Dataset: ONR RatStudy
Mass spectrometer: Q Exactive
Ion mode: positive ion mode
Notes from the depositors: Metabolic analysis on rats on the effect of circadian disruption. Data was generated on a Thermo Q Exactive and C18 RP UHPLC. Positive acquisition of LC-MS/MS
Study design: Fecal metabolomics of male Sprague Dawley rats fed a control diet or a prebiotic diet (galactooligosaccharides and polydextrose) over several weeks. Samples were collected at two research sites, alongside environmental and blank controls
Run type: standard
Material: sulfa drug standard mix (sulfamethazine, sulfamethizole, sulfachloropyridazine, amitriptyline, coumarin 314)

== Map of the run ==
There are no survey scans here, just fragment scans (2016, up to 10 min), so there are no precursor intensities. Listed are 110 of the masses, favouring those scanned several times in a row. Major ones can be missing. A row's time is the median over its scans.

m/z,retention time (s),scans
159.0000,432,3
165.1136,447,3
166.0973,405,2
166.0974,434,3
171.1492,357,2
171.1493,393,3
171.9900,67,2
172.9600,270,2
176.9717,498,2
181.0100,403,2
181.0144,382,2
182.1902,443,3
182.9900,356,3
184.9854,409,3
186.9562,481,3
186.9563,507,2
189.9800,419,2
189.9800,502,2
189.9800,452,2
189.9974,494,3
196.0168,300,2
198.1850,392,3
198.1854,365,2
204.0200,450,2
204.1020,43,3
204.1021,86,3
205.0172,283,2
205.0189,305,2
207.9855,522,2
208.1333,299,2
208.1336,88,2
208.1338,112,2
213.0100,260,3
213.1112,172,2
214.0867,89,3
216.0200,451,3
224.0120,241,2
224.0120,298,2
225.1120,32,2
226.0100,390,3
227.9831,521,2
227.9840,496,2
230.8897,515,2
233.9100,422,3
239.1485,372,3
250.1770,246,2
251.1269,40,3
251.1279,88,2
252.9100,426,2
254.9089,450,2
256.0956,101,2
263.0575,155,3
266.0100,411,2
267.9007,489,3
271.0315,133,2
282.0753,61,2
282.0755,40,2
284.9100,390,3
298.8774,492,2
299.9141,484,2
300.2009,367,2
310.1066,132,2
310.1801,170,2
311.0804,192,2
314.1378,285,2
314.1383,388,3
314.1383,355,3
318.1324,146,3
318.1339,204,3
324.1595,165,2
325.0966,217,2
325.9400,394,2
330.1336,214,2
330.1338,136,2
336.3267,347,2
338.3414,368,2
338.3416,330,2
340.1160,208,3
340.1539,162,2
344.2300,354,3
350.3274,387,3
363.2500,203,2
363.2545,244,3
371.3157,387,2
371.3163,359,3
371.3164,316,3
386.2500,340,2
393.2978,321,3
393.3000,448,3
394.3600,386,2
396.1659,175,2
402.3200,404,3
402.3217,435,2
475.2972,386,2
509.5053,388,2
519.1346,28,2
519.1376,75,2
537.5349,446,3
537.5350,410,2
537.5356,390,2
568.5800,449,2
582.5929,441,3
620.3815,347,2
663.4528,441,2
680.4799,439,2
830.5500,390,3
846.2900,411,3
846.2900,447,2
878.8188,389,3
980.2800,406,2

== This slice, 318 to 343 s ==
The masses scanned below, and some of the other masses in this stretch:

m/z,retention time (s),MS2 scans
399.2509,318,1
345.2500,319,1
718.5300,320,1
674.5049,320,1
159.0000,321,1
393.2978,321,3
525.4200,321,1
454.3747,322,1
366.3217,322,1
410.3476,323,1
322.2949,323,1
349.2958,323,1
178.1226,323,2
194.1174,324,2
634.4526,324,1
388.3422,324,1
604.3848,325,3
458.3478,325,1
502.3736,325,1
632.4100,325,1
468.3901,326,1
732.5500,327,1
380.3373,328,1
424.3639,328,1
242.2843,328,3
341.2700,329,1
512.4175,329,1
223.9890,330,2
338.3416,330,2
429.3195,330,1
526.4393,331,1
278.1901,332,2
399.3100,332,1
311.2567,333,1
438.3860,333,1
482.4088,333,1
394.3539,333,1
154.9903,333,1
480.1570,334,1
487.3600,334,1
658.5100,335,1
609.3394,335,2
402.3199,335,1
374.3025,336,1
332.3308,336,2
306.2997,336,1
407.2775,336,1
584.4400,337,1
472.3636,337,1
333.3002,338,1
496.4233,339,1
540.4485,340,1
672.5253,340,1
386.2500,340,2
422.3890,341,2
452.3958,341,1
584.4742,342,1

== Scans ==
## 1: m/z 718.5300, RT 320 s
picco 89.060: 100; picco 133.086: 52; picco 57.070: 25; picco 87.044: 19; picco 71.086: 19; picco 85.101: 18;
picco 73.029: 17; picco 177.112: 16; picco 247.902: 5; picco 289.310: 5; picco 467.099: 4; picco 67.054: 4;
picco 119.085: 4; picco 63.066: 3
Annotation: Likely formula C35H72O13 ([M+NH4]+, ion C35H76NO13+). Estimated probability 0.96. Class: Organooxygen compounds.
Ranked candidates for C35H72O13 [M+NH4]+: CCCCCCCCCCCOCCOCCOCCOCCOCCOCCOCCOCCOCCOCCOCCOCCO (0.48) | something else (0.52)
Peak assignments: 57.070 = C4H9+ | 67.054 = C5H7+ | 71.086 = C5H11+ | 73.029 = C3H5O2+ | 85.101 = C6H13+ | 87.044 = C4H7O2+ | 89.060 = C4H9O2+ | 133.086 = C6H13O3+ | 177.112 = C8H17O4+

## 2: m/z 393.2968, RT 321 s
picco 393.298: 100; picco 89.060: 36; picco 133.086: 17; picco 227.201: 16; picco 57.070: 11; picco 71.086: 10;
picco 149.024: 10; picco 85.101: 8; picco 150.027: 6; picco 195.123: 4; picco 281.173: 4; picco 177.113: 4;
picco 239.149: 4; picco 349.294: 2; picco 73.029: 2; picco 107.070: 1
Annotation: Likely formula C22H42O4 ([M+Na]+, ion C22H42NaO4+). Estimated probability 0.93.
Ranked candidates for C22H42O4 [M+Na]+: Dioctyl adipate, CCCCCCCCOC(=O)CCCCC(=O)OCCCCCCCC (0.13) | bis(6-methylheptyl) hexanedioate, CC(C)CCCCCOC(=O)CCCCC(=O)OCCCCCC(C)C (0.04) | 1-O-butyl 10-O-octyl decanedioate, CCCCCCCCOC(=O)CCCCCCCCC(=O)OCCCC (0.03) | Di(2-ethylhexyl) adipate, CCCCC(CC)COC(=O)CCCCC(=O)OCC(CC)CCCC (0.03) | something else (0.77)
Peak assignments: 57.070 = C4H9+ | 71.086 = C5H11+ | 73.029 = C3H5O2+ | 85.101 = C6H13+ | 227.201 = C14H27O2+ loss of C8H15NaO2 | 281.173 = C14H26NaO4+ loss of C8H16 | 393.298 = precursor

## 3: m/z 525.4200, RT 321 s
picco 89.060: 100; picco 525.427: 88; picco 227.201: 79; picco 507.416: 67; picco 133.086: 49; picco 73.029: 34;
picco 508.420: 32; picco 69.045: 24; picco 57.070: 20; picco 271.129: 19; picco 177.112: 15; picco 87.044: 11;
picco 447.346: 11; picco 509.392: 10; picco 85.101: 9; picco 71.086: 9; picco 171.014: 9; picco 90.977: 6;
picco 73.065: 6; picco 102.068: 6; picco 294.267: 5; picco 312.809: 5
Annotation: Fragments with one fitting formula: 89.060 C4H9O2+, 87.044 C4H7O2+, 85.101 C6H13+, 73.029 C3H5O2+, 71.086 C5H11+, 69.045 C3H5N2+, 57.070 C4H9+. Possible markers: 89.060 (polyethylene glycol unit).

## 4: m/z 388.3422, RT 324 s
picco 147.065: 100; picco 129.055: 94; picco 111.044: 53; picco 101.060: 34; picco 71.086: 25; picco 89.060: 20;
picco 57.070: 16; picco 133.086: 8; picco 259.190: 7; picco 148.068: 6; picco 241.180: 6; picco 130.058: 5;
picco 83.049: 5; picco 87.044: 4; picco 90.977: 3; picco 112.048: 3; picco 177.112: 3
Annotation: Appears at about the same time as scan 2, and the two masses fit one molecule, C22H42O4, as [M+Na]+ there and [M+NH4]+ here. Di(2-ethylhexyl) adipate, CCCCC(CC)COC(=O)CCCCC(=O)OCC(CC)CCCC or a close isomer (C22H42O4, [M+NH4]+). Estimated probability 0.95.
Ranked candidates for C22H42O4 [M+NH4]+: Di(2-ethylhexyl) adipate, CCCCC(CC)COC(=O)CCCCC(=O)OCC(CC)CCCC (0.46) | something else (0.54)
Peak assignments: 57.070 = C4H9+ | 71.086 = C5H11+ | 83.049 = C5H7O+ | 101.060 = C5H9O2+ | 111.044 = C6H7O2+ | 129.055 = C6H9O3+ | 147.065 = C6H11O4+ | 259.190 = C14H27O4+ loss of C8H19N

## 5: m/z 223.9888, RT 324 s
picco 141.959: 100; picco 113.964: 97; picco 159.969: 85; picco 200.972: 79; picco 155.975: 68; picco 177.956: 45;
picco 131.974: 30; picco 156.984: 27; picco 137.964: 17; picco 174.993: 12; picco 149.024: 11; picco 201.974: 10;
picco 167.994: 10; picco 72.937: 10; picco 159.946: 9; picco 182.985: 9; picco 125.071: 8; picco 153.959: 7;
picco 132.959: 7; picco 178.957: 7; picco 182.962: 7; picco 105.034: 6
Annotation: Likely inorganic or metal-containing ion. Estimated probability 0.80.

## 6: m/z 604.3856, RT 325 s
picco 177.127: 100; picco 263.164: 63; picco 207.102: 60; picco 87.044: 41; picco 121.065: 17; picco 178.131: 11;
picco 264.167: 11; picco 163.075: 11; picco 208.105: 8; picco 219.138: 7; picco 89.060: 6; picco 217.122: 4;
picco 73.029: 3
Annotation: Likely Cc1cc(CCC(=O)OCCOCCOCCOC(=O)CCc2cc(C)c(O)c(C(C)(C)C)c2)cc(C(C)(C)C)c1O (C34H50O8, [M+NH4]+). Estimated probability 0.85. Class: Benzene and substituted derivatives.
Ranked candidates for C34H50O8 [M+NH4]+: Cc1cc(CCC(=O)OCCOCCOCCOC(=O)CCc2cc(C)c(O)c(C(C)(C)C)c2)cc(C(C)(C)C)c1O (0.85) | something else (0.15)
Peak assignments: 87.044 = C4H7O2+ | 121.065 = C8H9O+ | 163.075 = C10H11O2+ | 177.127 = C12H17O+ (*Cc1cc(C)c(O)c(C(C)(C)C)c1) | 207.102 = C12H15O3+ | 219.138 = C14H19O2+ (*C(=O)CCc1cc(C)c(O)c(C(C)(C)C)c1) | 263.164 = C16H23O3+ (*CCOC(=O)CCc1cc(C)c(O)c(C(C)(C)C)c1)

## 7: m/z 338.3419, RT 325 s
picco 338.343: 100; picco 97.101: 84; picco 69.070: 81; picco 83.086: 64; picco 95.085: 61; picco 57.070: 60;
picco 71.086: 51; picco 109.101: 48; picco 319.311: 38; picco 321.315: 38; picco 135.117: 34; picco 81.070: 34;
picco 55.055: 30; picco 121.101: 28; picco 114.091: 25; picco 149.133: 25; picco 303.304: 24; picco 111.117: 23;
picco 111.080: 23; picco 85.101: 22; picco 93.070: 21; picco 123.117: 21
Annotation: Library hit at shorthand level: FA 22:1 amide | C22H43NO | [M+H]+.
Peak assignments: 55.055 = C4H7+ | 57.070 = C4H9+ | 69.070 = C5H9+ | 71.086 = C5H11+ | 81.070 = C6H9+ | 83.086 = C6H11+ | 85.101 = C6H13+ | 93.070 = C7H9+ | 95.085 = C7H11+ | 97.101 = C7H13+ | 109.101 = C8H13+ | 111.080 = C7H11O+ | 111.117 = C8H15+ | 114.091 = C6H12NO+ | 121.101 = C9H13+ | 123.117 = C9H15+ | 135.117 = C10H15+ | 149.133 = C11H17+ | 303.304 = C22H39+ loss of H2O + NH3 | 321.315 = C22H41O+ loss of NH3 | 338.343 = precursor

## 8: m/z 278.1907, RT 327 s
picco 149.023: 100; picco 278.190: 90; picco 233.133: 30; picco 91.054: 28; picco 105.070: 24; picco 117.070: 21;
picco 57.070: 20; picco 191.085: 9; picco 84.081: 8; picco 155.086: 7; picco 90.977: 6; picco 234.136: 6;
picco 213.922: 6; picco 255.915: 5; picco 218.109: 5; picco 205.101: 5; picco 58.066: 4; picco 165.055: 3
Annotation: The ion is C20H24N+. Estimated probability 1.00. Class: Dibenzocycloheptenes.
Peak assignments: 57.070 = C4H9+ | 84.081 = C5H10N+ loss of C15H14 | 91.054 = C7H7+ loss of C13H17N | 105.070 = C8H9+ loss of C12H15N | 117.070 = C9H9+ loss of C11H15N | 155.086 = C12H11+ loss of C8H13N | 191.085 = C15H11+ loss of C5H13N | 205.101 = C16H13+ loss of C4H11N | 233.133 = C18H17+ loss of C2H7N | 278.190 = precursor

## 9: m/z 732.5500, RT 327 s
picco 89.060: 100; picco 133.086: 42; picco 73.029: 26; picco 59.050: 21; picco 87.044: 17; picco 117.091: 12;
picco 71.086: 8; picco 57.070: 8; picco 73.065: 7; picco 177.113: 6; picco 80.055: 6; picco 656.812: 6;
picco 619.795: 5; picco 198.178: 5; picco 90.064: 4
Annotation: Tentatively CCCCCCCCCCCCOCCOCCOCCOCCOCCOCCOCCOCCOCCOCCOCCOCCO or a related isomer (C36H74O13, [M+NH4]+). Estimated probability 0.52. Class: Organooxygen compounds.
Peak assignments: 57.070 = C4H9+ | 59.050 = C3H7O+ | 71.086 = C5H11+ | 73.029 = C3H5O2+ | 73.065 = C4H9O+ | 87.044 = C4H7O2+ | 89.060 = C4H9O2+ | 117.091 = C6H13O2+ | 133.086 = C6H13O3+ | 177.113 = C8H17O4+

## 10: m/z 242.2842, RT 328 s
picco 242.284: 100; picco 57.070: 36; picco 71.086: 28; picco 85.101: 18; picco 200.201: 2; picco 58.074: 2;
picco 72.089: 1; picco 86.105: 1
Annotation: The ion is C16H36N+. Estimated probability 1.00. Class: Organonitrogen compounds.
Peak assignments: 57.070 = C4H9+ loss of C12H27N | 71.086 = C5H11+ loss of C11H25N | 85.101 = C6H13+ loss of C10H23N | 242.284 = precursor

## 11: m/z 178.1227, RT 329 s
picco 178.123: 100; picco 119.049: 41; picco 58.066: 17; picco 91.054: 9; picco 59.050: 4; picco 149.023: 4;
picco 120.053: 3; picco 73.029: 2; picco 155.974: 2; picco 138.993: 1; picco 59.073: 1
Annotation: The ion is C11H16NO+. Estimated probability 1.00.
Ranked candidates for C11H16NO [M]+: (3-formylphenyl)methyl-trimethylazanium, C[N+](C)(C)Cc1cccc(C=O)c1 (0.31) | (2-formylphenyl)methyl-trimethylazanium, C[N+](C)(C)Cc1ccccc1C=O (0.27) | trimethyl(phenacyl)azanium, C[N+](C)(C)CC(=O)c1ccccc1 (0.16) | (4-formylphenyl)methyl-trimethylazanium, C[N+](C)(C)Cc1ccc(C=O)cc1 (0.04) | something else (0.22)
Peak assignments: 58.066 = C3H8N+ loss of C8H8O | 59.050 = C3H7O+ loss of C8H9N | 91.054 = C7H7+ loss of C4H9NO | 119.049 = C8H7O+ loss of C3H9N | 178.123 = precursor

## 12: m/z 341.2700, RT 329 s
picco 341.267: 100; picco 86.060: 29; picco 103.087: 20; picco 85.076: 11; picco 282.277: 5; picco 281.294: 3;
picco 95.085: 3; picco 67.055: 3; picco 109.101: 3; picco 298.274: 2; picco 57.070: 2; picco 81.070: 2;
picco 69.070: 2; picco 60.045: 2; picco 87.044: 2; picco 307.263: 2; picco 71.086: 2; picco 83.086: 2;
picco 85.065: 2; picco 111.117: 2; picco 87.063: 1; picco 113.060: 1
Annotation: Fragments with one fitting formula: 111.117 C8H15+, 109.101 C8H13+, 103.087 C4H11N2O+, 87.044 C4H7O2+, 86.060 C4H8NO+, 85.076 C4H9N2+, 83.086 C6H11+, 81.070 C6H9+, 71.086 C5H11+, 69.070 C5H9+, 67.055 C5H7+, 60.045 C2H6NO+, 57.070 C4H9+.

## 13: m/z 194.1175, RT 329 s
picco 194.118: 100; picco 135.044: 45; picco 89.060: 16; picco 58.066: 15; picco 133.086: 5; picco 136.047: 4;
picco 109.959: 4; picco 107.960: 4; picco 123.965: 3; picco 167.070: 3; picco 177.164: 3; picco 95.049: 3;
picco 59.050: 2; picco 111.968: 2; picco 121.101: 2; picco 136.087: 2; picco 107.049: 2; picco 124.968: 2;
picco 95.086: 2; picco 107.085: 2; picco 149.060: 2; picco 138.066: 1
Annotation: The ion is C11H16NO2+. Estimated probability 1.00.
Ranked candidates for C11H16NO2 [M]+: (4-carboxyphenyl)methyl-trimethylazanium, C[N+](C)(C)Cc1ccc(C(=O)O)cc1 (0.15) | something else (0.85)
Peak assignments: 58.066 = C3H8N+ loss of C8H8O2 | 59.050 = C3H7O+ loss of C8H9NO | 95.049 = C6H7O+ loss of C5H9NO | 135.044 = C8H7O2+ loss of C3H9N | 194.118 = precursor

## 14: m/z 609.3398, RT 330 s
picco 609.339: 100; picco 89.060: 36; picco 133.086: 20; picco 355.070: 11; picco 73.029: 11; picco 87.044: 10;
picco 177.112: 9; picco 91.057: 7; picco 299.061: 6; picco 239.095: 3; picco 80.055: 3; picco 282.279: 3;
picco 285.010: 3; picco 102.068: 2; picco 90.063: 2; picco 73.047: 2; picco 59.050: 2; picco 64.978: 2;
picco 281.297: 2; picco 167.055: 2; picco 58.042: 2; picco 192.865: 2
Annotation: Likely Cc1cc(CCC(=O)OCCOCCOCCOC(=O)CCc2cc(C)c(O)c(C(C)(C)C)c2)cc(C(C)(C)C)c1O (C34H50O8, [M+Na]+). Another ion of the same compound would help confirm this. Estimated probability 0.79.
Peak assignments: 59.050 = C3H7O+ | 73.029 = C3H5O2+ | 87.044 = C4H7O2+ | 167.055 = C5H11O6+ | 609.339 = precursor

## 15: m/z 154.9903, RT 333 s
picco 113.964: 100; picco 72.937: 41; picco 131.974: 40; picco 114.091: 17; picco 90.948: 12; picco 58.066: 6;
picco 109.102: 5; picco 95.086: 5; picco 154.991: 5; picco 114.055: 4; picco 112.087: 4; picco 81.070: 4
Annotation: Likely inorganic or metal-containing ion. Estimated probability 0.80.

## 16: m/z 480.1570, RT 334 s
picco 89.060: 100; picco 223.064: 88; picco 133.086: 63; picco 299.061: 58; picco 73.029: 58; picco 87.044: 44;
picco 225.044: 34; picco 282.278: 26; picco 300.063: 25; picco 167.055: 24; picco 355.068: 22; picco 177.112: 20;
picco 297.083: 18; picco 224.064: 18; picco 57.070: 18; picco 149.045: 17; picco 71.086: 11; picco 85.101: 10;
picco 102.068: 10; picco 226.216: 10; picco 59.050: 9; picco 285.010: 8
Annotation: Likely siloxane background ion. Estimated probability 0.60.

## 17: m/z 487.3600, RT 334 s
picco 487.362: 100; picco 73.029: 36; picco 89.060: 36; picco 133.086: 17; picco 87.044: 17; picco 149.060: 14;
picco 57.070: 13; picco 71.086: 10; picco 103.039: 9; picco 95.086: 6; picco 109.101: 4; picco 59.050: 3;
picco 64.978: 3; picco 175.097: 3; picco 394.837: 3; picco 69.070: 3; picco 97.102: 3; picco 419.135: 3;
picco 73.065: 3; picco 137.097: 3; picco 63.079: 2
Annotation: Likely formula C25H52O7 ([M+Na]+, ion C25H52NaO7+). Estimated probability 0.91. Class: Organooxygen compounds. Another ion of the same compound would help confirm this.
Peak assignments: 57.070 = C4H9+ | 59.050 = C3H7O+ | 69.070 = C5H9+ | 71.086 = C5H11+ | 73.029 = C3H5O2+ | 73.065 = C4H9O+ | 87.044 = C4H7O2+ | 95.086 = C7H11+ | 97.102 = C7H13+ | 103.039 = C4H7O3+ | 109.101 = C8H13+ | 137.097 = C9H13O+ | 149.060 = C9H9O2+ | 175.097 = C8H15O4+ | 487.362 = precursor

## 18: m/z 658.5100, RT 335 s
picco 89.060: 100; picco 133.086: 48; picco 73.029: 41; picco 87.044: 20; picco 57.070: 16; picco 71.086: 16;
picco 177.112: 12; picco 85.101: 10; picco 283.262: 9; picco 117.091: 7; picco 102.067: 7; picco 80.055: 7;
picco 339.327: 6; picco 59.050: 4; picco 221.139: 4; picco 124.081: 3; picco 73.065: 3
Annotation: Likely formula C33H68O11 ([M+NH4]+, ion C33H72NO11+). Estimated probability 0.94. Class: Organooxygen compounds.
Ranked candidates for C33H68O11 [M+NH4]+: C13-Alcohol-10-ethoxylate, CCCCCCCCCCCCCOCCOCCOCCOCCOCCOCCOCCOCCOCCOCCO (0.52) | CC(C)CCCCCCCCCCOCCOCCOCCOCCOCCOCCOCCOCCOCCOCCO (0.05) | something else (0.43)
Peak assignments: 57.070 = C4H9+ | 71.086 = C5H11+ | 73.029 = C3H5O2+ | 85.101 = C6H13+ | 87.044 = C4H7O2+ | 89.060 = C4H9O2+ | 117.091 = C6H13O2+ | 133.086 = C6H13O3+ | 177.112 = C8H17O4+ | 283.262 = C18H35O2+ | 339.327 = C22H43O2+

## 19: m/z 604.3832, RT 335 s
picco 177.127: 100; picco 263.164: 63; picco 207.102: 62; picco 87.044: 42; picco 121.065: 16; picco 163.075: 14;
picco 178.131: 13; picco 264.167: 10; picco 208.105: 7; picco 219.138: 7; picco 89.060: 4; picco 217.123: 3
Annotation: Likely Cc1cc(CCC(=O)OCCOCCOCCOC(=O)CCc2cc(C)c(O)c(C(C)(C)C)c2)cc(C(C)(C)C)c1O (C34H50O8, [M+NH4]+). Estimated probability 0.85. Class: Benzene and substituted derivatives.
Ranked candidates for C34H50O8 [M+NH4]+: Cc1cc(CCC(=O)OCCOCCOCCOC(=O)CCc2cc(C)c(O)c(C(C)(C)C)c2)cc(C(C)(C)C)c1O (0.85) | something else (0.15)
Peak assignments: 87.044 = C4H7O2+ | 121.065 = C8H9O+ | 163.075 = C10H11O2+ | 177.127 = C12H17O+ (*Cc1cc(C)c(O)c(C(C)(C)C)c1) | 207.102 = C12H15O3+ | 219.138 = C14H19O2+ (*C(=O)CCc1cc(C)c(O)c(C(C)(C)C)c1) | 263.164 = C16H23O3+ (*CCOC(=O)CCc1cc(C)c(O)c(C(C)(C)C)c1)

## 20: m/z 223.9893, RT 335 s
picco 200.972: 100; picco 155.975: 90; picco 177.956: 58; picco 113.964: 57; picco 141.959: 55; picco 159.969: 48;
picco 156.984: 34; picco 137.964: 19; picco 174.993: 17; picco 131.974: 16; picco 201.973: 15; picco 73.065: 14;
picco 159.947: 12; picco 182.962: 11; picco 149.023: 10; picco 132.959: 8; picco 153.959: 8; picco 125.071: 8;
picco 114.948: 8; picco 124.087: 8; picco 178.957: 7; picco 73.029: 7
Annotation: Likely inorganic or metal-containing ion. Estimated probability 0.80.

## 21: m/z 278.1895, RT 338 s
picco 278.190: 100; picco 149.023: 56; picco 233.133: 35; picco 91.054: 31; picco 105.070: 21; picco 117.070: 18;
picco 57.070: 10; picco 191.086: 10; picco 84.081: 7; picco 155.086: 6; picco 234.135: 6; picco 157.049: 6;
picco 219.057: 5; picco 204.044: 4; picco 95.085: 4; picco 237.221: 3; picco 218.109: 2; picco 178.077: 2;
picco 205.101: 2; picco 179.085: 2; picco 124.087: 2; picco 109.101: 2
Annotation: The ion is C20H24N+. Estimated probability 1.00. Class: Dibenzocycloheptenes.
Peak assignments: 57.070 = C4H9+ | 84.081 = C5H10N+ loss of C15H14 | 91.054 = C7H7+ loss of C13H17N | 95.085 = C7H11+ loss of C13H13N | 105.070 = C8H9+ loss of C12H15N | 117.070 = C9H9+ loss of C11H15N | 155.086 = C12H11+ loss of C8H13N | 191.086 = C15H11+ loss of C5H13N | 233.133 = C18H17+ loss of C2H7N | 278.190 = precursor

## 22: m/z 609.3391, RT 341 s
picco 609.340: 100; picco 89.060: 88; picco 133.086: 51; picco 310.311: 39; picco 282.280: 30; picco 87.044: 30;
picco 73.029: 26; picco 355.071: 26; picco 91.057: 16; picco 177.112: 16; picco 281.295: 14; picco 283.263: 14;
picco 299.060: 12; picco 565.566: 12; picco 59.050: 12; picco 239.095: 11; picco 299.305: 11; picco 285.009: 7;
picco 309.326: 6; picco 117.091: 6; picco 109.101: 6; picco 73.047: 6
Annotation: Likely Cc1cc(CCC(=O)OCCOCCOCCOC(=O)CCc2cc(C)c(O)c(C(C)(C)C)c2)cc(C(C)(C)C)c1O (C34H50O8, [M+Na]+). Estimated probability 0.79. Class: Benzene and substituted derivatives. Another ion of the same compound would help confirm this.
Peak assignments: 59.050 = C3H7O+ | 73.029 = C3H5O2+ | 87.044 = C4H7O2+ | 109.101 = C8H13+ | 117.091 = C6H13O2+ | 283.263 = C18H35O2+ | 609.340 = precursor

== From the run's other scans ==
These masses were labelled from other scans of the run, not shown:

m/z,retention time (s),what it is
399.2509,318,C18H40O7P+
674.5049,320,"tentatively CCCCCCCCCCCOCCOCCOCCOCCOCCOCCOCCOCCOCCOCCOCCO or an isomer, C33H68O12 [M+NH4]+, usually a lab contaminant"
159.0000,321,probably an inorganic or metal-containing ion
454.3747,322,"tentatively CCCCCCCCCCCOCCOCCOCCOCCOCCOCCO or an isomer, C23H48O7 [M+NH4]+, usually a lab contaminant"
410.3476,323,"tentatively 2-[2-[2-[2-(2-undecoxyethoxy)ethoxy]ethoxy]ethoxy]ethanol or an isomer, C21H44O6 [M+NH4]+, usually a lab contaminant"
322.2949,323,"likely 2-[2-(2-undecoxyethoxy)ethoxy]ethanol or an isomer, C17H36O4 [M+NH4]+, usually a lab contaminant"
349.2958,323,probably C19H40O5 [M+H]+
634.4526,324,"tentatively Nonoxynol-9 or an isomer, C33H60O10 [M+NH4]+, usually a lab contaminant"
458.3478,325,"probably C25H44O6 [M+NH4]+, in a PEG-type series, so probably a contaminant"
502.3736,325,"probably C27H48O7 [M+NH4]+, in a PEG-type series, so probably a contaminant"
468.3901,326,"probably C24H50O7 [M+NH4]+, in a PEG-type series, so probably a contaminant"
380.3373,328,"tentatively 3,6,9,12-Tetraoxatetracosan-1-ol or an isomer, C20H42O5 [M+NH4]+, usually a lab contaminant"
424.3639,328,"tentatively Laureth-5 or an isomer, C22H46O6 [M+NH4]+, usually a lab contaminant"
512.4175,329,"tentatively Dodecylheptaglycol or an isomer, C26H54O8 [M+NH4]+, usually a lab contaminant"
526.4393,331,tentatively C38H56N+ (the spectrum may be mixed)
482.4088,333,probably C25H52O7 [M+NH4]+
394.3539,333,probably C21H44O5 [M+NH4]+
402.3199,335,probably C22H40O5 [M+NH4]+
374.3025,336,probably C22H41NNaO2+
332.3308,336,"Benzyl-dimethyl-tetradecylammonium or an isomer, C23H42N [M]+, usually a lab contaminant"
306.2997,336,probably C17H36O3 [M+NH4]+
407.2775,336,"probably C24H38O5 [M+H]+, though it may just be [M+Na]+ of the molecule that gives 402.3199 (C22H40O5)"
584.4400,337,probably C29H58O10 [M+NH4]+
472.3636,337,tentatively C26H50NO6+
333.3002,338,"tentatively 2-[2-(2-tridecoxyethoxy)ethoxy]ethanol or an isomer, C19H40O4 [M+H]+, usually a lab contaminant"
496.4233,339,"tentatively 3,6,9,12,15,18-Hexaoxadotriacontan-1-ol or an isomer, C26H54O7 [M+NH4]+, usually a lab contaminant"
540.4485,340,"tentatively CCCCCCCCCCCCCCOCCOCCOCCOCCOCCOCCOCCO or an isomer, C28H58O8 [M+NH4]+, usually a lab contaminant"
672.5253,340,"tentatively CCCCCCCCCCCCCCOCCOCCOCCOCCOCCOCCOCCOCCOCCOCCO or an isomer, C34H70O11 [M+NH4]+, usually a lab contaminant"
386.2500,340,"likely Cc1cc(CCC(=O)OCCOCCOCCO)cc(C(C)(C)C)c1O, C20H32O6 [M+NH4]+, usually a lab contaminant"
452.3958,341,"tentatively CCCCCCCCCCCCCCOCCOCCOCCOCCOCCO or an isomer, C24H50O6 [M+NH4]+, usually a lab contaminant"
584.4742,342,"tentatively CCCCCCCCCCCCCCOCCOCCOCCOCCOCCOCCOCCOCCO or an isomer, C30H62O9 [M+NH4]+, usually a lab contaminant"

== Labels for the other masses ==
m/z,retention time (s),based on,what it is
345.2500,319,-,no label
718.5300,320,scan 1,"probably C35H72O13 [M+NH4]+, in a PEG-type series, so probably a contaminant"
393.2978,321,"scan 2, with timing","probably [M+Na]+ of the molecule that gives 388.3422 (Di(2-ethylhexyl) adipate or an isomer), usually a lab contaminant"
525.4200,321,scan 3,no label
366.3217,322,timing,probably [M+NH4]+ of the molecule that gives 349.2958 (C19H40O5)
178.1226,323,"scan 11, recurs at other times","C11H16NO+ (perhaps background, or a peak's tail)"
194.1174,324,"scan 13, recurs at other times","C11H16NO2+ (perhaps background, or a peak's tail)"
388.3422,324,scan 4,"Di(2-ethylhexyl) adipate or an isomer, C22H42O4 [M+NH4]+, usually a lab contaminant"
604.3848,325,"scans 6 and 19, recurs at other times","likely Cc1cc(CCC(=O)OCCOCCOCCOC(=O)CCc2cc(C)c(O)c(C(C)(C)C)c2)cc(C(C)(C)C)c1O, C34H50O8 [M+NH4]+, usually a lab contaminant (perhaps background, or a peak's tail)"
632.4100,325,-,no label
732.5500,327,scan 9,"tentatively CCCCCCCCCCCCOCCOCCOCCOCCOCCOCCOCCOCCOCCOCCOCCOCCO or an isomer, C36H74O13 [M+NH4]+, usually a lab contaminant"
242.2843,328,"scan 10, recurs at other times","C16H36N+ (perhaps background, or a peak's tail)"
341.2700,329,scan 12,no label
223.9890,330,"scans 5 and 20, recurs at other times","probably an inorganic or metal-containing ion (perhaps background, or a peak's tail)"
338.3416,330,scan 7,"putatively FA 22:1 amide, C22H43NO [M+H]+, usually a lab contaminant"
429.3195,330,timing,"probably [M+Na]+ of the molecule that gives 424.3639 (tentatively Laureth-5 or an isomer), usually a lab contaminant"
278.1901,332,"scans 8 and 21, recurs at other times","C20H24N+ (perhaps background, or a peak's tail)"
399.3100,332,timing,probably [M+Na]+ of the molecule that gives 394.3539 (C21H44O5)
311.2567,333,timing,probably [M+Na]+ of the molecule that gives 306.2997 (C17H36O3)
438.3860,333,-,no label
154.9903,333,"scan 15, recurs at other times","probably an inorganic or metal-containing ion (perhaps background, or a peak's tail)"
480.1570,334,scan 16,probably a siloxane background ion
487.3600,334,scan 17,probably C25H52O7 [M+Na]+
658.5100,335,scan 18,probably C33H68O11 [M+NH4]+
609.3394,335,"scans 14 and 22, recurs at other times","likely Cc1cc(CCC(=O)OCCOCCOCCOC(=O)CCc2cc(C)c(O)c(C(C)(C)C)c2)cc(C(C)(C)C)c1O, C34H50O8 [M+Na]+, usually a lab contaminant (perhaps background, or a peak's tail)"
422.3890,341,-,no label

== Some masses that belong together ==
- At 323 s, 2 masses probably come from one molecule, C19H40O5: 349.2958 [M+H]+ and 366.3217 [M+NH4]+.
- At 324 s, 2 masses probably come from one molecule, Di(2-ethylhexyl) adipate or an isomer (C22H42O4), usually a lab contaminant: 388.3422 [M+NH4]+ and 393.2978 [M+Na]+.
- At 328 s, 2 masses probably come from one molecule, tentatively Laureth-5 or an isomer (C22H46O6), usually a lab contaminant: 424.3639 [M+NH4]+ and 429.3195 [M+Na]+.
- At 333 s, 2 masses probably come from one molecule, C21H44O5: 394.3539 [M+NH4]+ and 399.3100 [M+Na]+.
- At 336 s, 2 masses probably come from one molecule, C17H36O3: 306.2997 [M+NH4]+ and 311.2567 [M+Na]+.